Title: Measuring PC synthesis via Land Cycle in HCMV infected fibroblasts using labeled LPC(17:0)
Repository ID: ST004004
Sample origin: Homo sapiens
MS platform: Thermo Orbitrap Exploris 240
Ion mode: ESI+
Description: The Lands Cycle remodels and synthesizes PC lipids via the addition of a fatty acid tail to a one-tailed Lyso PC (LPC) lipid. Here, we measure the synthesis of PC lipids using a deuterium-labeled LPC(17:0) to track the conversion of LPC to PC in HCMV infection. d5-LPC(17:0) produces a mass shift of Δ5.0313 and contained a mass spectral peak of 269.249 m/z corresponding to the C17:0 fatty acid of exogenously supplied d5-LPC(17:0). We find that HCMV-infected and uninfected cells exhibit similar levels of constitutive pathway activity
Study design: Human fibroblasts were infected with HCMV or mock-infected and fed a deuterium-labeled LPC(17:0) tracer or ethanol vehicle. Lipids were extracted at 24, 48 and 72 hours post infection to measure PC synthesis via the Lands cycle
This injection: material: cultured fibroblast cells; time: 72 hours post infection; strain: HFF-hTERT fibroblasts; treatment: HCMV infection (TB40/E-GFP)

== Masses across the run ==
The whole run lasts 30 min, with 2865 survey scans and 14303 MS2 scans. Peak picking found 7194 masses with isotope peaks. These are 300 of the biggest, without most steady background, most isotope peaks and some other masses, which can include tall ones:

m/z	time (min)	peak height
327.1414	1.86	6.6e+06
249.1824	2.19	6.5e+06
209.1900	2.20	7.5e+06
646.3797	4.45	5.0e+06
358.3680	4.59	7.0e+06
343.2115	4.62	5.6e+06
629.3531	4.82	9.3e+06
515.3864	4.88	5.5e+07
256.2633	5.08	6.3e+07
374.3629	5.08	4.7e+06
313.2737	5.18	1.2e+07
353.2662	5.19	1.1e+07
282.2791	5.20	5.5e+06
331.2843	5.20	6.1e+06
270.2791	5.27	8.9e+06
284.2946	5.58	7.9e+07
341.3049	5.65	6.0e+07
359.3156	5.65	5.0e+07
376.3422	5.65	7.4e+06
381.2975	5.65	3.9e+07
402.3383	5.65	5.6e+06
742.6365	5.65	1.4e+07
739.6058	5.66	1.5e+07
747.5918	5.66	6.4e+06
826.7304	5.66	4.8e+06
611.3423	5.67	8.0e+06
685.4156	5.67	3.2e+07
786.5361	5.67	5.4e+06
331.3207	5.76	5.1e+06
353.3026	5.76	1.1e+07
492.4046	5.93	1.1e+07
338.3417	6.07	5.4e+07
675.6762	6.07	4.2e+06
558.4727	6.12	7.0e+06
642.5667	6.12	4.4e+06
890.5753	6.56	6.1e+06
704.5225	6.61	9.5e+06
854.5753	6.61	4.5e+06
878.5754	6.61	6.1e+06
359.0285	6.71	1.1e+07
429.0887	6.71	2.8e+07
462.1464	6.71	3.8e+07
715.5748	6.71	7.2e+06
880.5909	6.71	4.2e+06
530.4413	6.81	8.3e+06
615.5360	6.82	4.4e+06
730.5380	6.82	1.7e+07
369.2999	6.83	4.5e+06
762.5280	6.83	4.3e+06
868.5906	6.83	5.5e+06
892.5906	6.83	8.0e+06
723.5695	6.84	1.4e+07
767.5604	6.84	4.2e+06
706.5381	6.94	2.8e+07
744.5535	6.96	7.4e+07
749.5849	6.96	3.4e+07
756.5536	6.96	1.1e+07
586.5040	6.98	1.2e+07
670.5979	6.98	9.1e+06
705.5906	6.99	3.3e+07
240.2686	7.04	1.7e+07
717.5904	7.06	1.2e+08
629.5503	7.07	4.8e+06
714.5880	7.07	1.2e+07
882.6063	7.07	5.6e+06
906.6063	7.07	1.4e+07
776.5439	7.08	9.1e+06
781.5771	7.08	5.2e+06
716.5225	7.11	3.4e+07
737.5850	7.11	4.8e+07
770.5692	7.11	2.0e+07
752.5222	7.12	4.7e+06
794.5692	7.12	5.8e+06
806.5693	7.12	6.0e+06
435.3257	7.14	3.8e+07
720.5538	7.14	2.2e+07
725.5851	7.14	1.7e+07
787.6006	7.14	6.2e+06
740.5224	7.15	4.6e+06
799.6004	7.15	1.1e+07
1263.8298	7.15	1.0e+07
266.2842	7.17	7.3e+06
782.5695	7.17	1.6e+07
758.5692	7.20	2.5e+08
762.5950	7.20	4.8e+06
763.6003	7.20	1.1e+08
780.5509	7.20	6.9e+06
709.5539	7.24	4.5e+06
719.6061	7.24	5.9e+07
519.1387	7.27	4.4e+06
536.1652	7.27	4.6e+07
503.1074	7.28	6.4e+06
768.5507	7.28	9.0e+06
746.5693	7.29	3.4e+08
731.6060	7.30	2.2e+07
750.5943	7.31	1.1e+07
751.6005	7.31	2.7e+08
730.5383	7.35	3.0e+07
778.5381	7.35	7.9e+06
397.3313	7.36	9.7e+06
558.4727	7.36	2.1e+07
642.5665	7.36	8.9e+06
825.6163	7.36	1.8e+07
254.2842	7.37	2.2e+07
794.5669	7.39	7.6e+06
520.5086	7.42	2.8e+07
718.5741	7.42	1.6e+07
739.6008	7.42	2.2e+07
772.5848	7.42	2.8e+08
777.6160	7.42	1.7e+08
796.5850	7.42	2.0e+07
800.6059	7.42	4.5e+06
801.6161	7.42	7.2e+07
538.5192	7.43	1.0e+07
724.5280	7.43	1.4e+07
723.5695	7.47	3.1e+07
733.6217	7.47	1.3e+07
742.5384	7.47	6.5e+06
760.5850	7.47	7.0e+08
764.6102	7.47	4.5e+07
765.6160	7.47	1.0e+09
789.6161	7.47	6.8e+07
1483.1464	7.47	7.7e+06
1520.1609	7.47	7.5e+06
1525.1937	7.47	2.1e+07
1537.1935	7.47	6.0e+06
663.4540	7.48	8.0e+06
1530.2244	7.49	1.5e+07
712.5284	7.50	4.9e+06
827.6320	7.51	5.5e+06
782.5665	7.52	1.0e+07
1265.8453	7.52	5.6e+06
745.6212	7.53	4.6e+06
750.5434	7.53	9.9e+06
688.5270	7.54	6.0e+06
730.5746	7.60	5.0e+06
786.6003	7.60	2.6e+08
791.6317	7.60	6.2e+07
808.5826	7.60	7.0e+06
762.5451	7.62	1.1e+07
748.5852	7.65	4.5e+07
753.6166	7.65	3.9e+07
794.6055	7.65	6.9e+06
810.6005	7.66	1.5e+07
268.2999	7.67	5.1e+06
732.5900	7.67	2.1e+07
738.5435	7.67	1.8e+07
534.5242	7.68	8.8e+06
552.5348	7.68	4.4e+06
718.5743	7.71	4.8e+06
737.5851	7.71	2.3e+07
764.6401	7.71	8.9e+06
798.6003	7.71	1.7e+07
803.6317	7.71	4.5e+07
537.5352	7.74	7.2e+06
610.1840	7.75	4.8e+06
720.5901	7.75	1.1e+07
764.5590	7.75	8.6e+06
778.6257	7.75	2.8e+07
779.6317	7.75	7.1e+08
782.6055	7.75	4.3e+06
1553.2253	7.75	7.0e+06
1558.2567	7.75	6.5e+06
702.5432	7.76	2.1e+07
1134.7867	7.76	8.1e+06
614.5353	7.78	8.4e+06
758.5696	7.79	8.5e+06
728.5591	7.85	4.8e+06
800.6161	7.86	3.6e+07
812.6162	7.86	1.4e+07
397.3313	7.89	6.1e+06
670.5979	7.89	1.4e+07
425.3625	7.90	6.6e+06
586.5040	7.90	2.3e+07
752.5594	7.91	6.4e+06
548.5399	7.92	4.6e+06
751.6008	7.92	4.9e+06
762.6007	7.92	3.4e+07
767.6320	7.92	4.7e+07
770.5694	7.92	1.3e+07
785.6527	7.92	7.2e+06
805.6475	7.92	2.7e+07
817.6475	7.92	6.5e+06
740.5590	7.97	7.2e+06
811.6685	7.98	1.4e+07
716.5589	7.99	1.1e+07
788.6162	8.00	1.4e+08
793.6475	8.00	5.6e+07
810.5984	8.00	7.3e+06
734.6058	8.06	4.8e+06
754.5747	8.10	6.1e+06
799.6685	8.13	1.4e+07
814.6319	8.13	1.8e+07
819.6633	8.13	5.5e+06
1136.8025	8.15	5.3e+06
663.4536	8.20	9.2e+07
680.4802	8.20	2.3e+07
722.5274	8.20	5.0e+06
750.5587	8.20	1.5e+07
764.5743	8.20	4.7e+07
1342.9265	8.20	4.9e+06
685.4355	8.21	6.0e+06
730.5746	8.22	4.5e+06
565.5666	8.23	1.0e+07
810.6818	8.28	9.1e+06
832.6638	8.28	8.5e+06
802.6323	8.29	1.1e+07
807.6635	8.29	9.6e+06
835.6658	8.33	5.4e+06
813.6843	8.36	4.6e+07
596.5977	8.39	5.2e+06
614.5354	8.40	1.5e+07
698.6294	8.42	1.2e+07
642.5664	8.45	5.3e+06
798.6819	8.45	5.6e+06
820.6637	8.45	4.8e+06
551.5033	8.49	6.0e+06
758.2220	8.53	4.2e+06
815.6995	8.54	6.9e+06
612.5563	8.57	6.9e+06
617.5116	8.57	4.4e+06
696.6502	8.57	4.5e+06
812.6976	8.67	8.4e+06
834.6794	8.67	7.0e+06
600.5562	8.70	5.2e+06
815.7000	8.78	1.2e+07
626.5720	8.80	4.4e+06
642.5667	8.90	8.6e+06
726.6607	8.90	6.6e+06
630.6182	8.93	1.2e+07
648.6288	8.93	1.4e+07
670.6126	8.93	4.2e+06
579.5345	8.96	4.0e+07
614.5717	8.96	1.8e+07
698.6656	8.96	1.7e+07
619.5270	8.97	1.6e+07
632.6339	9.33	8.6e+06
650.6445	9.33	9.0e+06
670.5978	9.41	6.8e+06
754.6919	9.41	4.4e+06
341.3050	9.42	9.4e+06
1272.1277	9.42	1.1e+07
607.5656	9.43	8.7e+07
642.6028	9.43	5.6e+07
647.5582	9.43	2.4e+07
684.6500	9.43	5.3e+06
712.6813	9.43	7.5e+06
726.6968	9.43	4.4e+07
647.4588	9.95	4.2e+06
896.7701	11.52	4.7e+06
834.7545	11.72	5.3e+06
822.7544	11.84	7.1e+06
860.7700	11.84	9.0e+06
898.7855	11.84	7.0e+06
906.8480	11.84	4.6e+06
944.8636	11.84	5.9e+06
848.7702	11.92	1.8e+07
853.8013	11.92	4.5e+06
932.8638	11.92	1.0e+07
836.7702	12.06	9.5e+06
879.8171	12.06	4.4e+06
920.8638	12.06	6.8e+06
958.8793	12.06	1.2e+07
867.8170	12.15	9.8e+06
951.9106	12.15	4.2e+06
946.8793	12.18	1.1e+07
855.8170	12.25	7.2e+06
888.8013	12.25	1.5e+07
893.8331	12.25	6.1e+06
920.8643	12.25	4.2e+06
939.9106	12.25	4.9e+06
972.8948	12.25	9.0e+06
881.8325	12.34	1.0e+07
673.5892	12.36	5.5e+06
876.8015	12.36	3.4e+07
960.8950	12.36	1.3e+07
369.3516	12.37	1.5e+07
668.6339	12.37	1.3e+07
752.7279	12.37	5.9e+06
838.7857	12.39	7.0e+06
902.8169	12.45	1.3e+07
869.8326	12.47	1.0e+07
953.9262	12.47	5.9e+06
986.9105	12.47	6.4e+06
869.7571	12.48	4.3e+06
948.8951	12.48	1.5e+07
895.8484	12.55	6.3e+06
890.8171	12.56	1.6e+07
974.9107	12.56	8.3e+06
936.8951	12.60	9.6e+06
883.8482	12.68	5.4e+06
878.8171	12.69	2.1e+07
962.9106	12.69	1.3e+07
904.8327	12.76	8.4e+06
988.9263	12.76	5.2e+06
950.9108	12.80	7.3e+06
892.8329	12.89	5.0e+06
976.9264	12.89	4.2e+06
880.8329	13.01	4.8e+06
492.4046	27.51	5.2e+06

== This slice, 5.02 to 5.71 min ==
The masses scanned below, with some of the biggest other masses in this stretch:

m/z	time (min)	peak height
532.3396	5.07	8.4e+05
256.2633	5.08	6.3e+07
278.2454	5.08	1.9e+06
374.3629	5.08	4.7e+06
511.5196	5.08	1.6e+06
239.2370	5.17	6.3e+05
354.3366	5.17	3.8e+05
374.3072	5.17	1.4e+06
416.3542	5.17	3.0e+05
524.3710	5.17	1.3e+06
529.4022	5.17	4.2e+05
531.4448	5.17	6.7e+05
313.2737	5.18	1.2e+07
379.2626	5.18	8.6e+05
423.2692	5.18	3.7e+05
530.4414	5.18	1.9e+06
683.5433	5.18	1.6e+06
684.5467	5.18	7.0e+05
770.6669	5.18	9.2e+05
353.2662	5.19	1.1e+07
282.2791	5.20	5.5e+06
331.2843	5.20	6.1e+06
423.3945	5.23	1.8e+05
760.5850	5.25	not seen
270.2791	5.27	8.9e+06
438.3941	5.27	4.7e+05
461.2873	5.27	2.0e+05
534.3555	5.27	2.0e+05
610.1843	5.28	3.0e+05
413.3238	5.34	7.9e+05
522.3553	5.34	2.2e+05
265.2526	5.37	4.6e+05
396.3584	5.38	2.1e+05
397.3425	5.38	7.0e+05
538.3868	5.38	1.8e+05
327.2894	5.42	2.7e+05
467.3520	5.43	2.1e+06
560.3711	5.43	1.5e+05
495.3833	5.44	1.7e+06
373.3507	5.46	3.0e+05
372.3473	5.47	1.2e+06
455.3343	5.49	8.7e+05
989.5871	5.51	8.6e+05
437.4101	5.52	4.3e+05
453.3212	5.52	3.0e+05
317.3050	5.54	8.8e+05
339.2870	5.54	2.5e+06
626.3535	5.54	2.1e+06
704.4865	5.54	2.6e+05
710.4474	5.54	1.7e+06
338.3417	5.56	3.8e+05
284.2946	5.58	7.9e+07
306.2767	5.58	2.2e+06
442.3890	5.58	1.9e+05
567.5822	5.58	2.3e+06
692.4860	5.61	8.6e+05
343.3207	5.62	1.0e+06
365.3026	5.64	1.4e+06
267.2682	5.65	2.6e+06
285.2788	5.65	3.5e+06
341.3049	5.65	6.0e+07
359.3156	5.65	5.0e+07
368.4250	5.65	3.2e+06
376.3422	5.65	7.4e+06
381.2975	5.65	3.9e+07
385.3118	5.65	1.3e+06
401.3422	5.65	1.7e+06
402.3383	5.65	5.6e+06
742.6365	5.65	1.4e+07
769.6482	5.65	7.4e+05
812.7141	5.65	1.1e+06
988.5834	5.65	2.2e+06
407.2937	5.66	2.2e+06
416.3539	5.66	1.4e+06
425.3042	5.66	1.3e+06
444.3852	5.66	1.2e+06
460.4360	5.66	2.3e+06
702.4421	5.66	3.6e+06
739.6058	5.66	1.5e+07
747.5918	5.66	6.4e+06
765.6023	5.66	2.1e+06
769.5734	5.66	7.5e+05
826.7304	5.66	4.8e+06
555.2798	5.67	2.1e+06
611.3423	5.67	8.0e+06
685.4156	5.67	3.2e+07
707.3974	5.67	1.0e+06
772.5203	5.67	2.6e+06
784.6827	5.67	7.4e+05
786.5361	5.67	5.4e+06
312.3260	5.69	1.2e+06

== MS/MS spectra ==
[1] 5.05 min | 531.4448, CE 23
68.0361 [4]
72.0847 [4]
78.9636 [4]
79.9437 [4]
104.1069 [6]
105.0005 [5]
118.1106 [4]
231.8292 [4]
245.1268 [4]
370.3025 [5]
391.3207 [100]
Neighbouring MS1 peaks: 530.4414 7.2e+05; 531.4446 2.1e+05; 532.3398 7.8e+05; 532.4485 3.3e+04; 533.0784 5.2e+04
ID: Ion formula C30H60NO6+; adduct and structure open. What was isolated is the M+1 isotope of that ion.

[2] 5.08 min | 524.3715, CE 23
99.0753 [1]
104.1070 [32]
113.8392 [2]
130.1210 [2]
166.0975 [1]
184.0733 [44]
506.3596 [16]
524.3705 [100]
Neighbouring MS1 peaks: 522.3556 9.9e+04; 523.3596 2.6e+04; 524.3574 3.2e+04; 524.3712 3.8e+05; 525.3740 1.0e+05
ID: [M+H]+ of LPC 18:0, C26H54NO7P (rule-based lipid annotation).
Peak assignments:
104.1070 = C5H14NO+
184.0733 = C5H15NO4P+
506.3596 = C26H53NO6P+ (H2O lost)
524.3705 = precursor

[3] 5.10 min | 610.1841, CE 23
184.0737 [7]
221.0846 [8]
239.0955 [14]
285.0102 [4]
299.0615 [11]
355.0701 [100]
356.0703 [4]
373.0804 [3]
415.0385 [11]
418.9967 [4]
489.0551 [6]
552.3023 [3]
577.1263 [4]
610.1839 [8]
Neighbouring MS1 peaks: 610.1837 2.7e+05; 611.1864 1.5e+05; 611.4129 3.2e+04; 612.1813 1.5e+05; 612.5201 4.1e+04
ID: Likely siloxane background ion.

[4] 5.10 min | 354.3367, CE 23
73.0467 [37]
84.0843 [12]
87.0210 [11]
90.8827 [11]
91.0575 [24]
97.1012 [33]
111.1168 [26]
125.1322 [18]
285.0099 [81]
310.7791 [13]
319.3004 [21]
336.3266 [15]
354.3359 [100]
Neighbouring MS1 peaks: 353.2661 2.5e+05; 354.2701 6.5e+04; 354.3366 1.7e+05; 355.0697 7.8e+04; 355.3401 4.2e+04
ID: Ion formula C22H44NO2+; adduct and structure open.

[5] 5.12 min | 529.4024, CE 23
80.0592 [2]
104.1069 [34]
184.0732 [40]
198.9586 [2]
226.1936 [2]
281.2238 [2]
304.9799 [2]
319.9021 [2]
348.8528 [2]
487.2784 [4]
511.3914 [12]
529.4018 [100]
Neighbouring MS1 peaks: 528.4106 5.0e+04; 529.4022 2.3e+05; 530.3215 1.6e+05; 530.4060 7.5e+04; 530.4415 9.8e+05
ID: Mass differences fit H2O to 511.3914. Formula: undetermined. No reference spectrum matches.

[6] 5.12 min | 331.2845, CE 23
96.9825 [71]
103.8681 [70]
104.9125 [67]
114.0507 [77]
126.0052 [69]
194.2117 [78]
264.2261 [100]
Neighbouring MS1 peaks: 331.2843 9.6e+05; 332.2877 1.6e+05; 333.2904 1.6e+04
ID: Ion formula C19H39O4+; adduct and structure open. This ion alone may not settle the call. Some main peaks are unassigned, so the spectrum may be mixed.

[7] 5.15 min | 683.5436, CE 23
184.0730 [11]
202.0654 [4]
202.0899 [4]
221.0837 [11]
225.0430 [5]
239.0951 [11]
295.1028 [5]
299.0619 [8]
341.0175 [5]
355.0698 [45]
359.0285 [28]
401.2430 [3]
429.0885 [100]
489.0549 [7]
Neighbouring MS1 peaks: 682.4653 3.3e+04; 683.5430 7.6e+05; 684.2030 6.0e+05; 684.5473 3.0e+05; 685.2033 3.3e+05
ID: Likely siloxane background ion.

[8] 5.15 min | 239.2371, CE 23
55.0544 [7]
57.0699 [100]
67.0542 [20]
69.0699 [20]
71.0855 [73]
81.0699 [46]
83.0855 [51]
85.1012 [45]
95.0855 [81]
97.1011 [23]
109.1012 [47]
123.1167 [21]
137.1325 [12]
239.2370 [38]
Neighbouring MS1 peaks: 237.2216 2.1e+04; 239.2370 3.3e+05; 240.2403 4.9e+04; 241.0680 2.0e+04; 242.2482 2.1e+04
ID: Ion formula C16H31O+; adduct and structure open. May be an in-source fragment.
Peak assignments:
55.0544 = C4H7+
57.0699 = C4H9+
67.0542 = C5H7+
69.0699 = C5H9+
71.0855 = C5H11+
81.0699 = C6H9+
83.0855 = C6H11+
85.1012 = C6H13+
95.0855 = C7H11+
97.1011 = C7H13+
109.1012 = C8H13+
123.1167 = C9H15+
137.1325 = C10H17+
239.2370 = precursor

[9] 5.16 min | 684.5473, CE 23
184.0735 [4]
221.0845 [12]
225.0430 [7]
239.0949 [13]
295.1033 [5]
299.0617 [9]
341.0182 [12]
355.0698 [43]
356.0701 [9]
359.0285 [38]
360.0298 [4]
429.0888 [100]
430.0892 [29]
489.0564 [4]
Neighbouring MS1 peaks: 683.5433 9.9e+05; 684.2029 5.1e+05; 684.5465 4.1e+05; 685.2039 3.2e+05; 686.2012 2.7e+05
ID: Likely siloxane background ion. The spectrum may be mixed.

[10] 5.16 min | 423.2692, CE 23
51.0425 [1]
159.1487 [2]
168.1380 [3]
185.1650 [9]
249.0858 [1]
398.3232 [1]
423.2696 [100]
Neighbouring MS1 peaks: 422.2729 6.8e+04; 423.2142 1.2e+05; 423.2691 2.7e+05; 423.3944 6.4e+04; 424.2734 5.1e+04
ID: Formula: undetermined. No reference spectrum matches.

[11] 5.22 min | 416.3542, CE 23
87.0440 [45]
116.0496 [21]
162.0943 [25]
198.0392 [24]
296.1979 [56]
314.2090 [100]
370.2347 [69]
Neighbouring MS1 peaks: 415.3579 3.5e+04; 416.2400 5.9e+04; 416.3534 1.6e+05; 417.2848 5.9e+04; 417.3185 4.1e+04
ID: Formula: undetermined. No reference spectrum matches.

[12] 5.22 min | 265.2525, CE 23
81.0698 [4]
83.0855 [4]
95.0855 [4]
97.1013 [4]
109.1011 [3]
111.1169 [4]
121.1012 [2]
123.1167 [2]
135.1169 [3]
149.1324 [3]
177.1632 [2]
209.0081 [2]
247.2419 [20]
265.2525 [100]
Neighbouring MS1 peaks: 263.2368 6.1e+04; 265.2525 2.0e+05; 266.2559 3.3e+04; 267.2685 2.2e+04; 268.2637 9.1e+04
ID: Ion formula C18H33O+; adduct and structure open.
Peak assignments:
81.0698 = C6H9+
83.0855 = C6H11+
95.0855 = C7H11+
97.1013 = C7H13+
109.1011 = C8H13+
111.1169 = C8H15+
121.1012 = C9H13+
123.1167 = C9H15+
135.1169 = C10H15+
149.1324 = C11H17+
177.1632 = C13H21+ (C5H12O lost)
247.2419 = C18H31+ (H2O lost)
265.2525 = precursor

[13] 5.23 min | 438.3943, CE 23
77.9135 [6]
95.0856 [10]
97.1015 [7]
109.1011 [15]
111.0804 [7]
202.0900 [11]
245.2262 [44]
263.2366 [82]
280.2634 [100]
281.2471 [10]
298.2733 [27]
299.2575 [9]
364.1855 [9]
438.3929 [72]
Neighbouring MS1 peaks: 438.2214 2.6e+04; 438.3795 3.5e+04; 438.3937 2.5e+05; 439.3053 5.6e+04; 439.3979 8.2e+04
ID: Likely formula C27H51NO3 ([M+H]+, ion C27H52NO3+).
Peak assignments:
95.0856 = C7H11+
97.1015 = C7H13+
109.1011 = C8H13+
111.0804 = C7H11O+
263.2366 = C18H31O+
280.2634 = C18H34NO+
281.2471 = C18H33O2+
298.2733 = C18H36NO2+
299.2575 = C18H35O3+
438.3929 = precursor

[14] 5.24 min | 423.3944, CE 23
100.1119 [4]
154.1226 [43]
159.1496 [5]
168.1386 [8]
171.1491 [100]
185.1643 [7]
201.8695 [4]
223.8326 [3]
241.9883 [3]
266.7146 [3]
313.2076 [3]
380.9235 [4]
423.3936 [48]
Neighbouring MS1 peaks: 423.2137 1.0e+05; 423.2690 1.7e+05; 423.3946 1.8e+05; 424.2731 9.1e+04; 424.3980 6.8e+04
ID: Ion formula C26H51N2O2+; adduct and structure open.
Peak assignments:
154.1226 = C9H16NO+
159.1496 = C8H19N2O+
168.1386 = C10H18NO+
171.1491 = C9H19N2O+
185.1643 = C10H21N2O+
423.3936 = precursor

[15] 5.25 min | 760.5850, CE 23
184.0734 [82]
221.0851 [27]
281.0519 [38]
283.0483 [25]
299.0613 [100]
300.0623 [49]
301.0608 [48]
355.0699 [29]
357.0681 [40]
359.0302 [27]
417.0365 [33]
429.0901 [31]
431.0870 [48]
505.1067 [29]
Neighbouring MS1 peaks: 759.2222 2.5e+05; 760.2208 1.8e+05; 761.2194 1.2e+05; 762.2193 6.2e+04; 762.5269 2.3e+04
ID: PC 34:1, C42H82NO8P, [M+H]+; phosphatidylcholine by its class-specific fragments.
Peak assignments:
184.0734 = C5H15NO4P+

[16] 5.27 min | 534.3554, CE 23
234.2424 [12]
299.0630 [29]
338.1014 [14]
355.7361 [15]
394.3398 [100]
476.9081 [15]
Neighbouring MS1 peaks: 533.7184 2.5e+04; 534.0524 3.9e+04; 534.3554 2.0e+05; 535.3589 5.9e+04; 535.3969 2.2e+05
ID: Ion formula C27H53NO7P+; adduct and structure open. This scan alone may not settle the call.

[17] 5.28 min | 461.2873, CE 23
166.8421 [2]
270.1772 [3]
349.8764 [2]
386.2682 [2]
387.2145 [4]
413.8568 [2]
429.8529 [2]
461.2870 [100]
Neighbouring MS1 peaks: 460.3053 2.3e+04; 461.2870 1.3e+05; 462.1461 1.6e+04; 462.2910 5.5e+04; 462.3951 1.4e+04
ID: Tentative composition C25H42NaO6+.

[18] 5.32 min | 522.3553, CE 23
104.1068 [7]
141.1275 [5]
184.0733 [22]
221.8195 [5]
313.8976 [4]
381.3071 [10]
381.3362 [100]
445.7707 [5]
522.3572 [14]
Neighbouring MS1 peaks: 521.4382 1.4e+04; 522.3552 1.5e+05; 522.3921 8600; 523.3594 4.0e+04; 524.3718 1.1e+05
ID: Ion formula C26H53NO7P+; adduct and structure open.
Peak assignments:
104.1068 = C5H14NO+
141.1275 = C9H17O+
184.0733 = C5H15NO4P+
381.3362 = C24H45O3+
522.3572 = precursor

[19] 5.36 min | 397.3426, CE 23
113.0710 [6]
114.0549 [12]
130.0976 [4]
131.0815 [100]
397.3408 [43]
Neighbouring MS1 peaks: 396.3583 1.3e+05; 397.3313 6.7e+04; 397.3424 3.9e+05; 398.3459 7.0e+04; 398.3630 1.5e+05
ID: Likely formula C23H44N2O3 ([M+H]+, ion C23H45N2O3+).
Candidates for C23H44N2O3 [M+H]+, with the chance of each:
CCCCCCCCCCCCCCCCCC(=O)NCCN1CCOC1=O (in silico) 0.16
not listed 0.84
Peak assignments:
113.0710 = C5H9N2O+
114.0549 = C5H8NO2+
131.0815 = C5H11N2O2+
397.3408 = precursor

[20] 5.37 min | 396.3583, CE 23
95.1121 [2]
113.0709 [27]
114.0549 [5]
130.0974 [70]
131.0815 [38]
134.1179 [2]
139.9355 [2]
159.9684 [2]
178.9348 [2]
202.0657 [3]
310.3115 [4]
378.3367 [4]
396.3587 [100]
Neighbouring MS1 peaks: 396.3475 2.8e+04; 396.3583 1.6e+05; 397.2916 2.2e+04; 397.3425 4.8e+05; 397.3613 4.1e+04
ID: Likely formula C23H45N3O2 ([M+H]+, ion C23H46N3O2+).
Candidates for C23H45N3O2 [M+H]+, with the chance of each:
CCCCCCCCCCCCCCCCCC(=O)NCCN1CCNC1=O (in silico) 0.20
not listed 0.80
Peak assignments:
113.0709 = C5H9N2O+
114.0549 = C5H8NO2+
130.0974 = C5H12N3O+
131.0815 = C5H11N2O2+
396.3587 = precursor

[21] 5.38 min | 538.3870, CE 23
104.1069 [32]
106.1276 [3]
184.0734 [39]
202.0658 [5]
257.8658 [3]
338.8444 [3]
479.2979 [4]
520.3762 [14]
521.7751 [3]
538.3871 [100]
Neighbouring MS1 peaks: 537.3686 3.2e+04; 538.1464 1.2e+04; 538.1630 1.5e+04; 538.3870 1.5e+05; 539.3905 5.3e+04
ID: Lipid: LPC 19:0 (C27H56NO7P, [M+H]+).
Peak assignments:
104.1069 = C5H14NO+
184.0734 = C5H15NO4P+
520.3762 = C27H55NO6P+ (H2O lost)
538.3871 = precursor

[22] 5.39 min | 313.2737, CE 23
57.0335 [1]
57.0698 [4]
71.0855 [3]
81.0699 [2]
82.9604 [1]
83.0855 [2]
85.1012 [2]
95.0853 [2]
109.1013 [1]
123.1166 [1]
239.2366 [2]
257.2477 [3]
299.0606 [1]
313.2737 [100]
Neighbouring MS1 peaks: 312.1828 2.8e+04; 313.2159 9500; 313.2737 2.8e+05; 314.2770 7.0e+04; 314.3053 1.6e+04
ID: Ion formula C19H37O3+; adduct and structure open. May be an in-source fragment.
Peak assignments:
57.0335 = C3H5O+
57.0698 = C4H9+
71.0855 = C5H11+
81.0699 = C6H9+
83.0855 = C6H11+
85.1012 = C6H13+
95.0853 = C7H11+
109.1013 = C8H13+
123.1166 = C9H15+
239.2366 = C16H31O+ (C3H6O2 lost)
257.2477 = C16H33O2+ (C3H4O lost)
313.2737 = precursor

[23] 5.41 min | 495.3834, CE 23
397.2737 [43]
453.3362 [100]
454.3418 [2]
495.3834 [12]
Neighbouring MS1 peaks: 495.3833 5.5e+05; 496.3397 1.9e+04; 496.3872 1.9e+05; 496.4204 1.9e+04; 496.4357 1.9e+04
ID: Tentative composition C33H51O3+.
Peak assignments:
397.2737 = C26H37O3+ (C7H14 lost)
453.3362 = C30H45O3+ (C3H6 lost)
495.3834 = precursor

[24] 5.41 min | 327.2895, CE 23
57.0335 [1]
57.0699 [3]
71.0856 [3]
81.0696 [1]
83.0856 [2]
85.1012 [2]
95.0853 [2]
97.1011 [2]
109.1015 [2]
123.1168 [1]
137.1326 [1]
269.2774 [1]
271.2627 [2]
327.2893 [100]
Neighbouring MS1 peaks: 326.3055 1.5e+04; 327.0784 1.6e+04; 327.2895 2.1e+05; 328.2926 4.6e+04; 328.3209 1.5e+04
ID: Lipid MG 17:0 (C20H40O4, [M+H-H2O]+); chains and positions are not fixed.
Peak assignments:
57.0335 = C3H5O+
57.0699 = C4H9+
71.0856 = C5H11+
81.0696 = C6H9+
83.0856 = C6H11+
85.1012 = C6H13+
95.0853 = C7H11+
97.1011 = C7H13+
109.1015 = C8H13+
123.1168 = C9H15+
137.1326 = C10H17+
271.2627 = C17H35O2+ (C3H4O lost)
327.2893 = precursor

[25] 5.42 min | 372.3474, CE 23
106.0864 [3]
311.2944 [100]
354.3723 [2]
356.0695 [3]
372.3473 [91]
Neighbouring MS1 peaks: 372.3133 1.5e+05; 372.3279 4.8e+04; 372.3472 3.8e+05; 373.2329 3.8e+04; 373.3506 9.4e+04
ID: Ion formula C22H46NO3+; adduct and structure open. Class: Fatty Acyls.
Peak assignments:
311.2944 = C20H39O2+ (C2H7NO lost)
372.3473 = precursor

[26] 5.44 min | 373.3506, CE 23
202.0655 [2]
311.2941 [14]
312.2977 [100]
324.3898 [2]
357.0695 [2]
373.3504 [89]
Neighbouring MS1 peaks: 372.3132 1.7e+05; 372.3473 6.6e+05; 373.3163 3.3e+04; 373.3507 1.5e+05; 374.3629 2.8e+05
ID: Ion formula C22H46NO3+; adduct and structure open. What was isolated is the M+1 isotope of that ion.

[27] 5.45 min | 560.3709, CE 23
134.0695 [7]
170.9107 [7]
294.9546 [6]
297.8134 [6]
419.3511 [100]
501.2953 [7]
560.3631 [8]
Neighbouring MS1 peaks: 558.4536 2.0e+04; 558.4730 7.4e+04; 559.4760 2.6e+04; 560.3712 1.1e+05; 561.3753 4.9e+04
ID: Lipid: LPE 24:3 (C29H54NO7P, [M+H]+).
Peak assignments:
419.3511 = C27H47O3+

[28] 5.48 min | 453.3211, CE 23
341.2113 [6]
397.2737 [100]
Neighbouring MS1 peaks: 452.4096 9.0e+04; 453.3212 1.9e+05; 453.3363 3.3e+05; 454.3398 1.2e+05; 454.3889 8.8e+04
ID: Tentative formulas, best first: C26H45O6+, score 0.58. The first would be C26H44O6 as [M+H]+. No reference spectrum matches. The spectrum may be mixed.

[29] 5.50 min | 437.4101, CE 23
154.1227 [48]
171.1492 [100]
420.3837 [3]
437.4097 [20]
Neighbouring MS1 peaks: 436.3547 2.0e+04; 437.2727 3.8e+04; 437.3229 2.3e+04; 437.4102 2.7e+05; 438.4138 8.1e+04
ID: Ion formula C27H53N2O2+; adduct and structure open.
Peak assignments:
154.1227 = C9H16NO+
171.1492 = C9H19N2O+
437.4097 = precursor

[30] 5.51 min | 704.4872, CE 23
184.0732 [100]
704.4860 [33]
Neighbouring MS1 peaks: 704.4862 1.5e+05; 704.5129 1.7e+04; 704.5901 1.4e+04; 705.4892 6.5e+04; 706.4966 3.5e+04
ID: Tentative composition C37H71NO9P+. This scan alone may not settle the call.
Peak assignments:
184.0732 = C5H15NO4P+
704.4860 = precursor

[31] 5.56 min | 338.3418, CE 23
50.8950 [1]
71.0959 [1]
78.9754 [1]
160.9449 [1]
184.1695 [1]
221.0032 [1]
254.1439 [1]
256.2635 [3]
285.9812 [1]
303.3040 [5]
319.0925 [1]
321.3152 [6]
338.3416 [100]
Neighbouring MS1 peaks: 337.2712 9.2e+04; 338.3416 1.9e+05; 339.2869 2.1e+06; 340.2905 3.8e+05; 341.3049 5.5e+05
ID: Likely formula C22H43NO ([M+H]+, ion C22H44NO+).
Peak assignments:
184.1695 = C11H22NO+
256.2635 = C16H34NO+ (C6H10 lost)
303.3040 = C22H39+ (H2O + NH3 lost)
321.3152 = C22H41O+ (NH3 lost)
338.3416 = precursor

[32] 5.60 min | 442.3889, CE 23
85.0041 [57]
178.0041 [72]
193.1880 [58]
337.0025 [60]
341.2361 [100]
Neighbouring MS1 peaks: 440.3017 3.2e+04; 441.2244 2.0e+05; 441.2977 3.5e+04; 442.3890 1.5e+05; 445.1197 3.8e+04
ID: Tentative composition C26H52NO4+.

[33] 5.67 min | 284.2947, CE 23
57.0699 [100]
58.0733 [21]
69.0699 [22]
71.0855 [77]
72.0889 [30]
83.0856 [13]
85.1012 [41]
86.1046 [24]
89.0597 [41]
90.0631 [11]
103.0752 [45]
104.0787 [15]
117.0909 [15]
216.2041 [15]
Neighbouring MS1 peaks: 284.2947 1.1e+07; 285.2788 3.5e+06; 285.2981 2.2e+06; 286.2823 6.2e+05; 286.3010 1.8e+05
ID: Ion formula C18H38NO+; adduct and structure open.
Peak assignments:
57.0699 = C4H9+
69.0699 = C5H9+
71.0855 = C5H11+
83.0856 = C6H11+
85.1012 = C6H13+

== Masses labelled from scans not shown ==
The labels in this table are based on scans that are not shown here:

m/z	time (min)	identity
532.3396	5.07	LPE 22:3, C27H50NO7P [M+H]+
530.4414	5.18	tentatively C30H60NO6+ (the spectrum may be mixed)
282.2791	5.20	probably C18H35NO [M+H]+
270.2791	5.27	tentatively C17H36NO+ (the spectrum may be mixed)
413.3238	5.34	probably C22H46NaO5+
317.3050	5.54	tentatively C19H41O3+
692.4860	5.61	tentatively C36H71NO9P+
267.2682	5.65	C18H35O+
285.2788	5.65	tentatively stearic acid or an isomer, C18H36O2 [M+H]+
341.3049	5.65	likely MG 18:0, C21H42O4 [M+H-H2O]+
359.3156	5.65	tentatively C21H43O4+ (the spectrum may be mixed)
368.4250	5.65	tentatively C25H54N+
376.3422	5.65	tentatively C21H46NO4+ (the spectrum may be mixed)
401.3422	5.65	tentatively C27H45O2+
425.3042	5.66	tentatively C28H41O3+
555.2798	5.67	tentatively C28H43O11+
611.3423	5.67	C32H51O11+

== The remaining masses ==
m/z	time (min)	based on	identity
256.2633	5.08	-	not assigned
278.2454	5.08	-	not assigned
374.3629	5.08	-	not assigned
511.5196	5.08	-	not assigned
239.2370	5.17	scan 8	C16H31O+
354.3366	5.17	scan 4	probably C22H44NO2+
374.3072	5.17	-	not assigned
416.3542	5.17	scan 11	not assigned
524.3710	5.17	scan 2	LPC 18:0, C26H54NO7P [M+H]+
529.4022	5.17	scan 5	not assigned
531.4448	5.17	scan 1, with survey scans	probably an isotope peak of 530.4414
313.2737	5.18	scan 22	C19H37O3+
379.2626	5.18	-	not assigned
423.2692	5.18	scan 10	not assigned
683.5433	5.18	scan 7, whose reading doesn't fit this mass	not assigned
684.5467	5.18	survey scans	probably an isotope peak of 683.5433
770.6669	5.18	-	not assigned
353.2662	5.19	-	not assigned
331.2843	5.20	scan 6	probably C19H39O4+ (the spectrum may be mixed)
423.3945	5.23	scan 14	C26H51N2O2+
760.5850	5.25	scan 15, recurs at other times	PC 34:1, C42H82NO8P [M+H]+ (not in the survey scan, so doubtful) (perhaps background, or a peak's tail)
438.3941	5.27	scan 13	probably C27H51NO3 [M+H]+
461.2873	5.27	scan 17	tentatively C25H42NaO6+
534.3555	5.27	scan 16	probably C27H53NO7P+
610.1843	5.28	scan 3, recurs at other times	probably a siloxane background ion (perhaps background, or a peak's tail)
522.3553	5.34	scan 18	C26H53NO7P+
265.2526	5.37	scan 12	C18H33O+
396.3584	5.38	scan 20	probably C23H45N3O2 [M+H]+
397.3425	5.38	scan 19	probably C23H44N2O3 [M+H]+
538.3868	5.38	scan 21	LPC 19:0, C27H56NO7P [M+H]+
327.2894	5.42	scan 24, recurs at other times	MG 17:0, C20H40O4 [M+H-H2O]+ (perhaps background, or a peak's tail)
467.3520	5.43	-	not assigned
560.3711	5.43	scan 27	LPE 24:3, C29H54NO7P [M+H]+
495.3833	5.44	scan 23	tentatively C33H51O3+
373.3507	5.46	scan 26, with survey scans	probably an isotope peak of 372.3473
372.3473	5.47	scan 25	C22H46NO3+
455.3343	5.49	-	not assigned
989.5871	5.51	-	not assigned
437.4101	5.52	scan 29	C27H53N2O2+
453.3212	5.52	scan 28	not assigned
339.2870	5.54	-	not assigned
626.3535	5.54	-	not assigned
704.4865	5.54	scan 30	tentatively C37H71NO9P+
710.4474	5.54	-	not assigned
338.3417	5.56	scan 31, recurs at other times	probably C22H43NO [M+H]+ (perhaps background, or a peak's tail)
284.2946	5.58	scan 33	C18H38NO+, which with 306.2767 and 567.5822 fits [M+H]+ of C18H37NO
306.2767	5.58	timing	probably [M+Na]+ of the molecule that gives 284.2946 (C18H37NO)
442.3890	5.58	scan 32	tentatively C26H52NO4+
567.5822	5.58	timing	probably [2M+H]+ of the molecule that gives 284.2946 (C18H37NO)
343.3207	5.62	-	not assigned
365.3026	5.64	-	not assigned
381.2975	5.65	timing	probably [M+Na]+ of the molecule that gives 359.3156 (tentatively C21H42O4)
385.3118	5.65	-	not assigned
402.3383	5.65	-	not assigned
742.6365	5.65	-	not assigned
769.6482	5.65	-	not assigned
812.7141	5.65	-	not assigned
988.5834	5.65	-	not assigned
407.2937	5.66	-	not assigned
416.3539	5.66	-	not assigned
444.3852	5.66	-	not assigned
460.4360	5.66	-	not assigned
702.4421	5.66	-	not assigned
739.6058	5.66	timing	probably [2M+Na]+ of the molecule that gives 341.3049 (likely MG 18:0)
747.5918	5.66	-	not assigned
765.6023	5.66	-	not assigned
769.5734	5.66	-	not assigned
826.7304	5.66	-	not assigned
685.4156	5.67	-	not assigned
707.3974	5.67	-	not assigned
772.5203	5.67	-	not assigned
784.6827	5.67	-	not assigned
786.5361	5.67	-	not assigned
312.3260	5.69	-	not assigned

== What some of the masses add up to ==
- At 5.58 min, 3 masses probably come from one molecule, C18H37NO: 284.2946 [M+H]+, 306.2767 [M+Na]+ and 567.5822 [2M+H]+.
- At 5.65 min, 2 masses probably come from one molecule, likely MG 18:0 (C21H42O4): 341.3049 [M+H-H2O]+ and 739.6058 [2M+Na]+.
- At 5.65 min, 2 masses probably come from one molecule, C21H42O4: 359.3156 [M+H]+ and 381.2975 [M+Na]+.